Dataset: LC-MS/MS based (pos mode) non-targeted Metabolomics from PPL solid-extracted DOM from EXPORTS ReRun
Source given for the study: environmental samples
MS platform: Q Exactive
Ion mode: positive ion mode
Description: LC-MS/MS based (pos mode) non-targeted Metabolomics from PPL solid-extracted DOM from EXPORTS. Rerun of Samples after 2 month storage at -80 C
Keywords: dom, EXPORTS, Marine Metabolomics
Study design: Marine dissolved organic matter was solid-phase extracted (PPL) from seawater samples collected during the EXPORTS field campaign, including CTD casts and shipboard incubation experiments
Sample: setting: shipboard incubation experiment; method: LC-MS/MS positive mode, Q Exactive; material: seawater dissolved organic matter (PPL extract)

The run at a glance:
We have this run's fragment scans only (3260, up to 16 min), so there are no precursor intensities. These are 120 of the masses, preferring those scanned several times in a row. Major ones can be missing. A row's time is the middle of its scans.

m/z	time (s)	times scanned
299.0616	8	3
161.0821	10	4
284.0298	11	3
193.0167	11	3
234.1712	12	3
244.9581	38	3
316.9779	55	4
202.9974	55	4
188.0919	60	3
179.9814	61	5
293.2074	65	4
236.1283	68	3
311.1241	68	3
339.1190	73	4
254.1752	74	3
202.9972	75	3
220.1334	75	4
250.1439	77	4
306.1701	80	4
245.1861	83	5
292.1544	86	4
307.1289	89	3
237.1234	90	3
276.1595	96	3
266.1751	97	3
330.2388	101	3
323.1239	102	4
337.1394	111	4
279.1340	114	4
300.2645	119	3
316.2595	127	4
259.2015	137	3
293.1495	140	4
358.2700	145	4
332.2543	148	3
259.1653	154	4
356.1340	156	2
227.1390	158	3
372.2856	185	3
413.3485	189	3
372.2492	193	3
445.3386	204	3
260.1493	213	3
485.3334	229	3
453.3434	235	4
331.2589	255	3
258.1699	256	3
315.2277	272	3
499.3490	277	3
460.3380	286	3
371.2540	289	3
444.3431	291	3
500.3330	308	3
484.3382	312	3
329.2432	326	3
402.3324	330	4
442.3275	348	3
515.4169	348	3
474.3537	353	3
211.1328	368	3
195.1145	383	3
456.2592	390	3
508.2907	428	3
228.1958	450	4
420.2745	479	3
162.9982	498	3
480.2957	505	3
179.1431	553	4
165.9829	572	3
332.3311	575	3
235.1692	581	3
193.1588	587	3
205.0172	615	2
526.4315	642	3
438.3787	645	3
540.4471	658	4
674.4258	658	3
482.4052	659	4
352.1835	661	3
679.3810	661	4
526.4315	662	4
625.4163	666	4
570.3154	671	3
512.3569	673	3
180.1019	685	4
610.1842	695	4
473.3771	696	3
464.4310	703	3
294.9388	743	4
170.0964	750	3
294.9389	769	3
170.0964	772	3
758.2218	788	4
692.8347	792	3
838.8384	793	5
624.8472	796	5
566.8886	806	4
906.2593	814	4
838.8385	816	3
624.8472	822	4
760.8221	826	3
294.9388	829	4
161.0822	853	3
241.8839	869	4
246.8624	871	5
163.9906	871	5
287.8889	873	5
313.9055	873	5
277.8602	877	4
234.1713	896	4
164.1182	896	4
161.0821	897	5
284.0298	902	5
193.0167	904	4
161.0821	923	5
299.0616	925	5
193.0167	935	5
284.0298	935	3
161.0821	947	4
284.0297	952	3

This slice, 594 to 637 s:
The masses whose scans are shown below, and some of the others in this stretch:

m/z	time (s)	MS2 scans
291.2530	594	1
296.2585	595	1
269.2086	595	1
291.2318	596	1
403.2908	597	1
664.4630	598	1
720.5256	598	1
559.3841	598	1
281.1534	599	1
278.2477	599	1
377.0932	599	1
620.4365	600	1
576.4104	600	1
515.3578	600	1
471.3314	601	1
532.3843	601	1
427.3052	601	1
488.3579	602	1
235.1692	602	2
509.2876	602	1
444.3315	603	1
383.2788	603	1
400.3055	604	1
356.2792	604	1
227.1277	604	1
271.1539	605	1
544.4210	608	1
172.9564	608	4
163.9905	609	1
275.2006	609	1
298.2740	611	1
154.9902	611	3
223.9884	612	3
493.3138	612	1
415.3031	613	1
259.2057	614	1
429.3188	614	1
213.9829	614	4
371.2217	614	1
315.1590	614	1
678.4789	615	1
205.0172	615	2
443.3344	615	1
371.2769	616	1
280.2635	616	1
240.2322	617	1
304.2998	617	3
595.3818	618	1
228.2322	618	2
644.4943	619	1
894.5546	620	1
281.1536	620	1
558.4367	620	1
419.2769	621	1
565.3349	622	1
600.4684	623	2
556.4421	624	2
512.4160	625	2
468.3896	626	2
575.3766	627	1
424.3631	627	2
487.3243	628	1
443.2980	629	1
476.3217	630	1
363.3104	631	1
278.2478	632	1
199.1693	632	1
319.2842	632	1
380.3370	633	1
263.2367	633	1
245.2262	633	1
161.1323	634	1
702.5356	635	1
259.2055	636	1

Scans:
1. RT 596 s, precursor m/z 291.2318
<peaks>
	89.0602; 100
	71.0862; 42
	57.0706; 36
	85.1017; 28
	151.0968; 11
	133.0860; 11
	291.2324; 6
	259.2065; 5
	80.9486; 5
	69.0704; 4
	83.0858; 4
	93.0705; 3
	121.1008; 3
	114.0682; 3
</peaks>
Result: The ion is C19H31O2+.
Fragment ions: 57.0706: C4H9+; 71.0862: C5H11+; 85.1017: C6H13+; 259.2065: C18H27O+ (CH4O lost); 291.2324: precursor

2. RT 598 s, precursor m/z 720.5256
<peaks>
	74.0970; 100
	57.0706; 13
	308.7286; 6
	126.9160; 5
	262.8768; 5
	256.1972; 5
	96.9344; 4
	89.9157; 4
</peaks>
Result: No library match. Formula candidates: C38H74NO11+ 0.09. By mass alone: 74.0970 C4H12N+.

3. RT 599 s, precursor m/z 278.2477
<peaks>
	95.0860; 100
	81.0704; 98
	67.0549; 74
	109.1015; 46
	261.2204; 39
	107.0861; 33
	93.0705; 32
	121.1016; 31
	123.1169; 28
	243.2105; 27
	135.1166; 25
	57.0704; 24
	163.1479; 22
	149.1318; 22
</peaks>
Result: Probably FA 18:3 amide, C18H31NO, as [M+H]+.
Fragment ions: 57.0704: C4H9+; 67.0549: C5H7+; 81.0704: C6H9+; 93.0705: C7H9+; 95.0860: C7H11+; 107.0861: C8H11+; 109.1015: C8H13+; 121.1016: C9H13+; 123.1169: C9H15+; 135.1166: C10H15+; 163.1479: C12H19+; 243.2105: C18H27+ (H2O + NH3 lost)

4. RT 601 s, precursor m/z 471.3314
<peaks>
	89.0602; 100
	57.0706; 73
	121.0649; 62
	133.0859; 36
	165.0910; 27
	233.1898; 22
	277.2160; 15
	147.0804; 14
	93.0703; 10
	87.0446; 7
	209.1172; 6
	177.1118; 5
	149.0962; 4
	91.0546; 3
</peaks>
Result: Likely CC(C)(C)CC(C)(C)c1ccc(OCCOCCOCCOCCOCCOCCO)cc1 (C26H46O7, [M+H]+). Likely class: Benzene and substituted derivatives.
Fragment ions: 57.0706: C4H9+ (*C(C)(C)C); 87.0446: C4H7O2+; 93.0703: C7H9+; 121.0649: C8H9O+; 147.0804: C10H11O+; 165.0910: C10H13O2+; 209.1172: C12H17O3+; 233.1898: C16H25O+ (*CCOc1ccc(C(C)(C)CC(C)(C)C)cc1); 277.2160: C18H29O2+ (*CCOCCOc1ccc(C(C)(C)CC(C)(C)C)cc1)
Possible structures for C26H46O7 [M+H]+ (probability): 77% CC(C)(C)CC(C)(C)c1ccc(OCCOCCOCCOCCOCCOCCO)cc1; 23% not listed

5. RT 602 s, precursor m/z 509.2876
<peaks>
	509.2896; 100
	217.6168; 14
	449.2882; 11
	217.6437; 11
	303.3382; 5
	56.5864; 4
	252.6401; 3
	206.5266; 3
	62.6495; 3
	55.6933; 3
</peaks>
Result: Comes out with scan 4, and together they fit one molecule, C26H46O7, as [M+H]+ there and [M+K]+ here. The ion is then C26H46KO7+.

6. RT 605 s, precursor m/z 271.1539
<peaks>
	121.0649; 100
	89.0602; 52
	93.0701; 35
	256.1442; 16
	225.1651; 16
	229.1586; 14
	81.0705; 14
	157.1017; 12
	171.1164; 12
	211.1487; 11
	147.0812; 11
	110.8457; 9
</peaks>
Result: Likely 2-[2-[2-(2-phenoxyethoxy)ethoxy]ethoxy]ethanol, OCCOCCOCCOCCOc1ccccc1 (C14H22O5, [M+H]+). Likely class: Phenol ethers. A better scan would help confirm this.
Fragment ions: 81.0705: C6H9+; 89.0602: C4H9O2+ (*CCOCCO); 93.0701: C7H9+; 121.0649: C8H9O+ (*CCOc1ccccc1); 147.0812: C10H11O+; 157.1017: C12H13+; 171.1164: C13H15+
Possible structures for C14H22O5 [M+H]+ (probability): 72% 2-[2-[2-(2-phenoxyethoxy)ethoxy]ethoxy]ethanol, OCCOCCOCCOCCOc1ccccc1; 28% not listed

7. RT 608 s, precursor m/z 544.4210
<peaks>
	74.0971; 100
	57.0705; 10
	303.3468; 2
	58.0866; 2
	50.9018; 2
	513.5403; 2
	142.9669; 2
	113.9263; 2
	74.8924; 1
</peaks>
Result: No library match. Formula candidates: C30H58NO7+ 0.38. By mass alone: 74.0971 C4H12N+.

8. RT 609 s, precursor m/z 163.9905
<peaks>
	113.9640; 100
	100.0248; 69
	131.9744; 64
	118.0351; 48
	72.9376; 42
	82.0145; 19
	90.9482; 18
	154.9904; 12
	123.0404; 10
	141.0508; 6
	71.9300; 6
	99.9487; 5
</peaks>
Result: Reads as iron adduct ion (FeC5H6N3+).

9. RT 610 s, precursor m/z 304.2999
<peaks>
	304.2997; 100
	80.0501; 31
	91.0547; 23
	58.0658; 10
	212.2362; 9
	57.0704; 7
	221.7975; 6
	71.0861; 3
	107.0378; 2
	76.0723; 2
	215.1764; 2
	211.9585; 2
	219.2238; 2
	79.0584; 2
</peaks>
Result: Tentatively Benzododecinium, CCCCCCCCCCCC[N+](C)(C)Cc1ccccc1 or a related isomer (C21H38N, [M]+).
Fragment ions: 57.0704: C4H9+; 58.0658: C3H8N+; 71.0861: C5H11+; 80.0501: C5H6N+; 91.0547: C7H7+; 304.2997: precursor

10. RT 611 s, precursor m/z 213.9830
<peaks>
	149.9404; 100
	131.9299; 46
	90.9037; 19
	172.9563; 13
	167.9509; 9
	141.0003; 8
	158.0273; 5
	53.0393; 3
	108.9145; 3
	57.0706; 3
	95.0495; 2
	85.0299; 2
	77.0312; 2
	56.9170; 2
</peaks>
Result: Reads as inorganic or metal-containing ion. A better scan would help confirm this.

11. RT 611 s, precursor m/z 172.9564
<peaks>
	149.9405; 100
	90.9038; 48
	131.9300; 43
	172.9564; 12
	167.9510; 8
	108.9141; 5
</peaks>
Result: Reads as inorganic or metal-containing ion.

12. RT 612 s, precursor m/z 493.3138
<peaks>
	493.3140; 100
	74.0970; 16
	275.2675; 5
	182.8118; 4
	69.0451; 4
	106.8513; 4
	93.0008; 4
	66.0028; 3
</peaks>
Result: The ion is C26H46NaO7+. Another ion of the same compound would help confirm this.

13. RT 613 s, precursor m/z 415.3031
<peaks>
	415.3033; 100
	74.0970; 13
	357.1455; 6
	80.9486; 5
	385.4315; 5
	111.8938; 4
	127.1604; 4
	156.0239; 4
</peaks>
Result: The ion is C21H44NaO6+. Another ion of the same compound would help confirm this.

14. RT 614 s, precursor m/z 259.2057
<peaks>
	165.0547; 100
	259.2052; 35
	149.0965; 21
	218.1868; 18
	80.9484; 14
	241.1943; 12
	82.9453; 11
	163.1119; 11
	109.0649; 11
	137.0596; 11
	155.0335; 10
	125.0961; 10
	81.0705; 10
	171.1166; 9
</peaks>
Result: Tentative composition C18H27O+. Much of the strong signal is not assigned to this ion.

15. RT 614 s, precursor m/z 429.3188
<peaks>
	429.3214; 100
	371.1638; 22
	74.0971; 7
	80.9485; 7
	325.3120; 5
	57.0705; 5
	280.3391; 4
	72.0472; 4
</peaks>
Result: The ion is C22H46NaO6+. Another ion of the same compound would help confirm this.

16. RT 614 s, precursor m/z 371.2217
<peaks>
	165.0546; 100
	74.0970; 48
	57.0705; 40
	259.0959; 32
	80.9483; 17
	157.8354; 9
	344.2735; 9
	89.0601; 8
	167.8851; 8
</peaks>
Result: Likely formula C23H30O4 ([M+H]+, ion C23H31O4+).
Fragment ions: 57.0705: C4H9+; 165.0546: C9H9O3+
Possible structures for C23H30O4 [M+H]+ (probability): 5% COc1ccc(C(=O)c2cc(C(C)(C)C)c(O)c(C(C)(C)C)c2)cc1OC; 4% COc1ccc(C(=O)Oc2ccc(C(C)(C)C)cc2C(C)(C)C)cc1OC (in silico); 4% COc1ccc(OC)c(C(=O)c2cc(C(C)(C)C)c(O)c(C(C)(C)C)c2)c1 (in silico); 3% COc1ccc(C(=O)Oc2ccc(C(C)(C)CC(C)(C)C)cc2)cc1OC (in silico); 84% not listed

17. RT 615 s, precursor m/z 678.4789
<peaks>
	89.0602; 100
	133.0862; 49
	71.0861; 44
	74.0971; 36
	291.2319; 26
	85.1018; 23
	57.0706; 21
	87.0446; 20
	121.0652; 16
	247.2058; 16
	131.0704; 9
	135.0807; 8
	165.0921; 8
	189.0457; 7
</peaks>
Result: The ion is C35H68NO11+. Likely class: Phenol ethers.
Fragment ions: 57.0706: C4H9+; 71.0861: C5H11+; 85.1018: C6H13+; 87.0446: C4H7O2+; 89.0602: C4H9O2+; 121.0652: C8H9O+; 131.0704: C6H11O3+; 133.0862: C6H13O3+; 135.0807: C9H11O+; 165.0921: C10H13O2+; 247.2058: C17H27O+; 291.2319: C19H31O2+

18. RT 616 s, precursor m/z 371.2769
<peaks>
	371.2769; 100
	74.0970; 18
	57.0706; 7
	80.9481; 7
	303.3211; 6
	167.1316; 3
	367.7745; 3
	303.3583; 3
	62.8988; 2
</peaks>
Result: The ion is C19H40NaO5+. Another ion of the same compound would help confirm this.

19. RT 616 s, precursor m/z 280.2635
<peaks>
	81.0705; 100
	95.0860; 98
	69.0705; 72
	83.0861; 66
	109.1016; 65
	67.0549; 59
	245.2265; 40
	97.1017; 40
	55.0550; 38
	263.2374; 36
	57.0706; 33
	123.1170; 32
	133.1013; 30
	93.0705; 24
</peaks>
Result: Tentatively the lipid FA 18:2 amide (C18H33NO, [M+H]+).
Fragment ions: 55.0550: C4H7+; 57.0706: C4H9+; 67.0549: C5H7+; 69.0705: C5H9+; 81.0705: C6H9+; 83.0861: C6H11+; 93.0705: C7H9+; 95.0860: C7H11+; 97.1017: C7H13+; 109.1016: C8H13+; 123.1170: C9H15+; 133.1013: C10H13+; 245.2265: C18H29+ (H2O + NH3 lost); 263.2374: C18H31O+ (NH3 lost)

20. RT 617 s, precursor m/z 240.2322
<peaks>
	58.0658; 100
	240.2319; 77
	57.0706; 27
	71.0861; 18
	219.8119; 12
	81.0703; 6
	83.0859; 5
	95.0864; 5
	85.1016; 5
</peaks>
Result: Likely formula C15H29NO ([M+H]+, ion C15H30NO+).
Fragment ions: 57.0706: C4H9+; 58.0658: C3H8N+; 71.0861: C5H11+; 81.0703: C6H9+; 83.0859: C6H11+; 85.1016: C6H13+; 95.0864: C7H11+; 240.2319: precursor

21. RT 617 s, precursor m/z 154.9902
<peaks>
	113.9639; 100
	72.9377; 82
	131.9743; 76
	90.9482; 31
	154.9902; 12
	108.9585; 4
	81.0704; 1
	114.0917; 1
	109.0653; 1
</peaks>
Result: Reads as inorganic or metal-containing ion.

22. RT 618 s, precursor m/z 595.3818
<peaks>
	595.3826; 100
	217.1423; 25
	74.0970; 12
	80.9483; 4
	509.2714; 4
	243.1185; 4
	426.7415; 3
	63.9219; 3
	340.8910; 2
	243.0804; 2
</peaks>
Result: The ion is C31H56NaO9+. Another ion of the same compound would help confirm this.

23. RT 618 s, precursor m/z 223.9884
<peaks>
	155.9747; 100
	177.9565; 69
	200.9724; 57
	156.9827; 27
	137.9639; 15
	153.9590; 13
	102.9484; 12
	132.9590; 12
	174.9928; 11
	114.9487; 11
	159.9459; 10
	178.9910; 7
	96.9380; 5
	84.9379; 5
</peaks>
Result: Reads as inorganic or metal-containing ion.

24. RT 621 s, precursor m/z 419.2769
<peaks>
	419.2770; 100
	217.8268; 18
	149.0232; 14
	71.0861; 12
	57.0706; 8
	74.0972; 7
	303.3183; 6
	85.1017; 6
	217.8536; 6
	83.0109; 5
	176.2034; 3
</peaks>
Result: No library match. No formula scored well. By mass alone: 85.1017 C6H13+, 71.0861 C5H11+.

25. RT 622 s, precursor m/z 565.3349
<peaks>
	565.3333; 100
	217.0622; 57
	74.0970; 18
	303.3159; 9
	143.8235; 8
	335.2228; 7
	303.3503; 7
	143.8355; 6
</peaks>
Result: Likely formula C29H50O9 ([M+Na]+, ion C29H50NaO9+). Likely class: Benzene and substituted derivatives. Another ion of the same compound would help confirm this.
Fragment ions: 335.2228: C20H31O4+; 565.3333: precursor

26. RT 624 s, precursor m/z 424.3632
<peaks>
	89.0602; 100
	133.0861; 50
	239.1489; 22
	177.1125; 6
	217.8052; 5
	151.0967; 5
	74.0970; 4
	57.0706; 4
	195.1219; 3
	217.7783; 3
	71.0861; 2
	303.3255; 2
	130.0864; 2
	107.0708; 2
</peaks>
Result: Likely Laureth-5, CCCCCCCCCCCCOCCOCCOCCOCCOCCO or a close isomer (C22H46O6, [M+NH4]+).
Fragment ions: 57.0706: C4H9+; 151.0967: C6H15O4+; 239.1489: C10H23O6+
Possible structures for C22H46O6 [M+NH4]+ (probability): 48% Laureth-5, CCCCCCCCCCCCOCCOCCOCCOCCOCCO; 17% CCCCCCCCCCC(C)OCCOCCOCCOCCOCCO; 9% CCCCCCCCCC(CC)OCCOCCOCCOCCOCCO; 4% CCCCCCCC(CCCC)OCCOCCOCCOCCOCCO; 22% not listed

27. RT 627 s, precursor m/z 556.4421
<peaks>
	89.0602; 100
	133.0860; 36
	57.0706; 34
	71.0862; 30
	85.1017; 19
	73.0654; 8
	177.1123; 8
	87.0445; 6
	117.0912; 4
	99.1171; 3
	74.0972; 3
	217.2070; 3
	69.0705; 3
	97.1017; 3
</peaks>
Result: Likely Octaethylene glycol monododecyl ether, CCCCCCCCCCCCOCCOCCOCCOCCOCCOCCOCCOCCO or a close isomer (C28H58O9, [M+NH4]+). Likely class: Organooxygen compounds.
Fragment ions: 57.0706: C4H9+; 71.0862: C5H11+; 73.0654: C4H9O+; 85.1017: C6H13+; 87.0445: C4H7O2+; 89.0602: C4H9O2+; 133.0860: C6H13O3+; 177.1123: C8H17O4+

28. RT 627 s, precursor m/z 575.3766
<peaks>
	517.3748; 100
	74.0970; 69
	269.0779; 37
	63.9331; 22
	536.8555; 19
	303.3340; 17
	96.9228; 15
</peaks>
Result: The ion is C28H56NaO10+. Another ion of the same compound would help confirm this.

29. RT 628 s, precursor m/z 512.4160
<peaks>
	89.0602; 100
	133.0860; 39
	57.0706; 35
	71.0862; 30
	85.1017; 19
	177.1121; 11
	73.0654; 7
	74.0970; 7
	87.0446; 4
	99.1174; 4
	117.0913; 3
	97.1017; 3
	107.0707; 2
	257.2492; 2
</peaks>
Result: Tentatively Dodecylheptaglycol, CCCCCCCCCCCCOCCOCCOCCOCCOCCOCCOCCO or a related isomer (C26H54O8, [M+NH4]+).
Fragment ions: 57.0706: C4H9+; 71.0862: C5H11+; 73.0654: C4H9O+; 85.1017: C6H13+; 89.0602: C4H9O2+; 133.0860: C6H13O3+; 177.1121: C8H17O4+

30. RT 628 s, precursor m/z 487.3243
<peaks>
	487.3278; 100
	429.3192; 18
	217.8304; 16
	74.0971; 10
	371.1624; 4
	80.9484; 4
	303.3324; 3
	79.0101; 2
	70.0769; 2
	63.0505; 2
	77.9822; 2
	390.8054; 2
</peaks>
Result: Likely 3,6,9,12,15,18-Hexaoxatriacontanoic acid, CCCCCCCCCCCCOCCOCCOCCOCCOCCOCC(=O)O or a close isomer (C24H48O8, [M+Na]+).

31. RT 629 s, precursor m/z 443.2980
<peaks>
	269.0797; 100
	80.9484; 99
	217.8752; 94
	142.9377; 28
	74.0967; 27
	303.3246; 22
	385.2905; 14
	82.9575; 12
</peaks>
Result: Tentative composition C22H44NaO7+. A better scan would help confirm this.

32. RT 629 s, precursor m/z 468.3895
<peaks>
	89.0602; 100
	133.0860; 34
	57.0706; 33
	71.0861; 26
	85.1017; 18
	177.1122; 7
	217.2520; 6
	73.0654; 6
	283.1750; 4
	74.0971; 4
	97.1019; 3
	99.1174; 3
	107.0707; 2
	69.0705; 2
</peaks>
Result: Tentatively Hexaethylene glycol monododecyl ether, CCCCCCCCCCCCOCCOCCOCCOCCOCCOCCO or a related isomer (C24H50O7, [M+NH4]+). Likely class: Organooxygen compounds.
Fragment ions: 57.0706: C4H9+; 71.0861: C5H11+; 73.0654: C4H9O+; 85.1017: C6H13+; 283.1750: C12H27O7+

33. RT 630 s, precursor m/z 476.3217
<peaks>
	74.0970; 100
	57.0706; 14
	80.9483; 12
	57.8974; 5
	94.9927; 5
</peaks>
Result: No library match. Formula candidates: C24H46NO8+ 0.22. By mass alone: 74.0970 C4H12N+.

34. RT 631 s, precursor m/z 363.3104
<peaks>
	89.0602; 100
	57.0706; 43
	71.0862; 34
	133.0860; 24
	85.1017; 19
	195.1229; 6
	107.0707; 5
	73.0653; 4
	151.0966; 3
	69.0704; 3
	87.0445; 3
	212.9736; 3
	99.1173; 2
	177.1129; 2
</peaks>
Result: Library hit: 3,6,9,12-Tetraoxatetracosan-1-ol; C20H42O5; [M+H]+; CCCCCCCCCCCCOCCOCCOCCOCCO. Chain isomers are possible.
Fragment ions: 57.0706: C4H9+; 69.0704: C5H9+; 71.0862: C5H11+; 73.0653: C4H9O+; 85.1017: C6H13+; 87.0445: C4H7O2+; 99.1173: C7H15+; 107.0707: C4H11O3+; 151.0966: C6H15O4+; 195.1229: C8H19O5+

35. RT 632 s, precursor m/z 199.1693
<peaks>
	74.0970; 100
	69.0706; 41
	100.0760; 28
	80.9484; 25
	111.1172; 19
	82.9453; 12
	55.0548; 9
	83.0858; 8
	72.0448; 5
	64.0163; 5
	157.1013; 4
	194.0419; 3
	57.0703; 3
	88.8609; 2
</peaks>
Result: The ion is C12H23O2+. Much of the strong signal is not assigned to this ion.

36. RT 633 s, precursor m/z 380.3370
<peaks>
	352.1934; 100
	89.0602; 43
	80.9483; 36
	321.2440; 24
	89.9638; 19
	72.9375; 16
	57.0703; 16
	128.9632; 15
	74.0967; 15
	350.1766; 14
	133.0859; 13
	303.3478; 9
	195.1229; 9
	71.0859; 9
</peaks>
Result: Elutes with scan 34, and the two masses fit one molecule, C20H42O5, as [M+H]+ there and [M+NH4]+ here. The ion is then C20H46NO5+.

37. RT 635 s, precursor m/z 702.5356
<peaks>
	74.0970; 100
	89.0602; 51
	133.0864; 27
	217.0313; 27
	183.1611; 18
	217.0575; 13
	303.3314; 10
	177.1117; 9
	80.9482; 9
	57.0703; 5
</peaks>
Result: Tentative composition C35H76NO12+.
Fragment ions: 57.0703: C4H9+; 89.0602: C4H9O2+; 133.0864: C6H13O3+; 177.1117: C8H17O4+

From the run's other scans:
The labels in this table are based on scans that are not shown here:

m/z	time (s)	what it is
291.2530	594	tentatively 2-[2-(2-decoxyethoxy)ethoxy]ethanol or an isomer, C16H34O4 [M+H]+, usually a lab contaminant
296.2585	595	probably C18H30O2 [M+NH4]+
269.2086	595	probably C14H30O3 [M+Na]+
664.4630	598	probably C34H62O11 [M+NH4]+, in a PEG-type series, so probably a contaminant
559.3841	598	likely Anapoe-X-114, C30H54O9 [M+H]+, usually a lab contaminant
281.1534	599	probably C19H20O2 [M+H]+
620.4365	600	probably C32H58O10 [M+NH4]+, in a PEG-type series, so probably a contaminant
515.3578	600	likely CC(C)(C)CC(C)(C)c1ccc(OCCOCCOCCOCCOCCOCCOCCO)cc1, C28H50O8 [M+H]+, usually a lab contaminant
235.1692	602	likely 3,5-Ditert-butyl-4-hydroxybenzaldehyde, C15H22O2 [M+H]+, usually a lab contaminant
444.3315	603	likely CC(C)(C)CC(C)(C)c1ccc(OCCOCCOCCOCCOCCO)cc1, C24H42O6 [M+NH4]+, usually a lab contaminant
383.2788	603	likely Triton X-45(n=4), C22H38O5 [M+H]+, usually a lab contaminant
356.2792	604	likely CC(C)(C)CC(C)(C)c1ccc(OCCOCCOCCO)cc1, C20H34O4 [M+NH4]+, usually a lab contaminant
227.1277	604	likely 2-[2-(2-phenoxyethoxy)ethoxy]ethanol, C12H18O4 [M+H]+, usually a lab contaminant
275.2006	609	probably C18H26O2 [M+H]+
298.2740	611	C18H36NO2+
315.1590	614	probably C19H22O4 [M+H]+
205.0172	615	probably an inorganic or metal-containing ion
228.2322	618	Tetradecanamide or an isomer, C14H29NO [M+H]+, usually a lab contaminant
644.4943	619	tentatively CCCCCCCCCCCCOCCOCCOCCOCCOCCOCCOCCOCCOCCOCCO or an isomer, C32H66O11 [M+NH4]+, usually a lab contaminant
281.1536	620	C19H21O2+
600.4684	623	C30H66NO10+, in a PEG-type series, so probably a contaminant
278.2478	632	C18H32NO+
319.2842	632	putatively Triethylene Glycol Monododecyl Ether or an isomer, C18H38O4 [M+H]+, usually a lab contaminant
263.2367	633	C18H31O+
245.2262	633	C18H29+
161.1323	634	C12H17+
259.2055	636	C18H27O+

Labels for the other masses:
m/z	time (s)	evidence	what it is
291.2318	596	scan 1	C19H31O2+
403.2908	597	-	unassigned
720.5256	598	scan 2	unassigned
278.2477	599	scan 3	likely FA 18:3 amide, C18H31NO [M+H]+
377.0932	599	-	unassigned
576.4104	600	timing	probably [M+NH4]+ of the molecule that gives 559.3841 (likely Anapoe-X-114), usually a lab contaminant
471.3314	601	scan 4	likely CC(C)(C)CC(C)(C)c1ccc(OCCOCCOCCOCCOCCOCCO)cc1, C26H46O7 [M+H]+, usually a lab contaminant
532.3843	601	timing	probably [M+NH4]+ of the molecule that gives 515.3578 (C28H50O8), usually a lab contaminant
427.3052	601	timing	probably [M+H]+ of the molecule that gives 444.3315 (likely CC(C)(C)CC(C)(C)c1ccc(OCCOCCOCCOCCOCCO)cc1), usually a lab contaminant
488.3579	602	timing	probably [M+NH4]+ of the molecule that gives 471.3314 (C26H46O7), usually a lab contaminant
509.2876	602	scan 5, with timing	probably [M+K]+ of the molecule that gives 471.3314 (C26H46O7), usually a lab contaminant
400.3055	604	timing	probably [M+NH4]+ of the molecule that gives 383.2788 (likely Triton X-45(n=4)), usually a lab contaminant
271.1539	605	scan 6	likely 2-[2-[2-(2-phenoxyethoxy)ethoxy]ethoxy]ethanol, C14H22O5 [M+H]+, usually a lab contaminant
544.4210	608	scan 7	unassigned
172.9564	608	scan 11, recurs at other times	probably an inorganic or metal-containing ion (perhaps background, or a peak's tail)
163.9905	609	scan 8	probably an iron adduct ion
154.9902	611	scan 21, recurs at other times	probably an inorganic or metal-containing ion (perhaps background, or a peak's tail)
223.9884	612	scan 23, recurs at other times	probably an inorganic or metal-containing ion (perhaps background, or a peak's tail)
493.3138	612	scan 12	probably C26H46NaO7+
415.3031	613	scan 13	probably C21H44NaO6+
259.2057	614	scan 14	tentatively C18H27O+ (the spectrum may be mixed)
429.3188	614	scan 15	probably C22H46NaO6+
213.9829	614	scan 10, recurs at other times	probably an inorganic or metal-containing ion (perhaps background, or a peak's tail)
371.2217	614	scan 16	probably C23H30O4 [M+H]+
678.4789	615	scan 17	C35H68NO11+
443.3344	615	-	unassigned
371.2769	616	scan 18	probably C19H40NaO5+
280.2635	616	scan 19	tentatively FA 18:2 amide, C18H33NO [M+H]+
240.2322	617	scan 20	probably C15H29NO [M+H]+
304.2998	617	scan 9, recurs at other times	tentatively Benzododecinium or an isomer, C21H38N [M]+, usually a lab contaminant (perhaps background, or a peak's tail)
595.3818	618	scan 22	probably C31H56NaO9+
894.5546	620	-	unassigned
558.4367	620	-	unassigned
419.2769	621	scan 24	unassigned
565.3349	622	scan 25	probably C29H50O9 [M+Na]+
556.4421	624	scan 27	likely Octaethylene glycol monododecyl ether or an isomer, C28H58O9 [M+NH4]+, usually a lab contaminant
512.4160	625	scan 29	tentatively Dodecylheptaglycol or an isomer, C26H54O8 [M+NH4]+, usually a lab contaminant
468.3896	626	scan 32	tentatively Hexaethylene glycol monododecyl ether or an isomer, C24H50O7 [M+NH4]+, usually a lab contaminant
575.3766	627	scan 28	probably C28H56NaO10+
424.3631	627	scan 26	likely Laureth-5 or an isomer, C22H46O6 [M+NH4]+, usually a lab contaminant
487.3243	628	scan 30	likely 3,6,9,12,15,18-Hexaoxatriacontanoic acid or an isomer, C24H48O8 [M+Na]+, usually a lab contaminant
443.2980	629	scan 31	tentatively C22H44NaO7+
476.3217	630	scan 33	unassigned
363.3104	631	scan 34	putatively 3,6,9,12-Tetraoxatetracosan-1-ol or an isomer, C20H42O5 [M+H]+, usually a lab contaminant
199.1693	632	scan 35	probably C12H23O2+ (the spectrum may be mixed)
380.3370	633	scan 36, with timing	probably [M+NH4]+ of the molecule that gives 363.3104 (putatively 3,6,9,12-Tetraoxatetracosan-1-ol or an isomer), usually a lab contaminant
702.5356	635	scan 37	tentatively C35H76NO12+

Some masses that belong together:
- At 598 s, 2 masses probably come from one molecule, likely Anapoe-X-114 (C30H54O9), usually a lab contaminant: 559.3841 [M+H]+ and 576.4104 [M+NH4]+.
- At 600 s, 2 masses probably come from one molecule, likely CC(C)(C)CC(C)(C)c1ccc(OCCOCCOCCOCCOCCOCCOCCO)cc1 (C28H50O8), usually a lab contaminant: 515.3578 [M+H]+ and 532.3843 [M+NH4]+.
- At 601 s, 3 masses probably come from one molecule, likely CC(C)(C)CC(C)(C)c1ccc(OCCOCCOCCOCCOCCOCCO)cc1 (C26H46O7), usually a lab contaminant: 471.3314 [M+H]+, 488.3579 [M+NH4]+ and 509.2876 [M+K]+.
- At 603 s, 2 masses probably come from one molecule, likely CC(C)(C)CC(C)(C)c1ccc(OCCOCCOCCOCCOCCO)cc1 (C24H42O6), usually a lab contaminant: 444.3315 [M+NH4]+ and 427.3052 [M+H]+.
- At 603 s, 2 masses probably come from one molecule, likely Triton X-45(n=4) (C22H38O5), usually a lab contaminant: 383.2788 [M+H]+ and 400.3055 [M+NH4]+.
- At 631 s, 2 masses probably come from one molecule, putatively 3,6,9,12-Tetraoxatetracosan-1-ol or an isomer (C20H42O5), usually a lab contaminant: 363.3104 [M+H]+ and 380.3370 [M+NH4]+.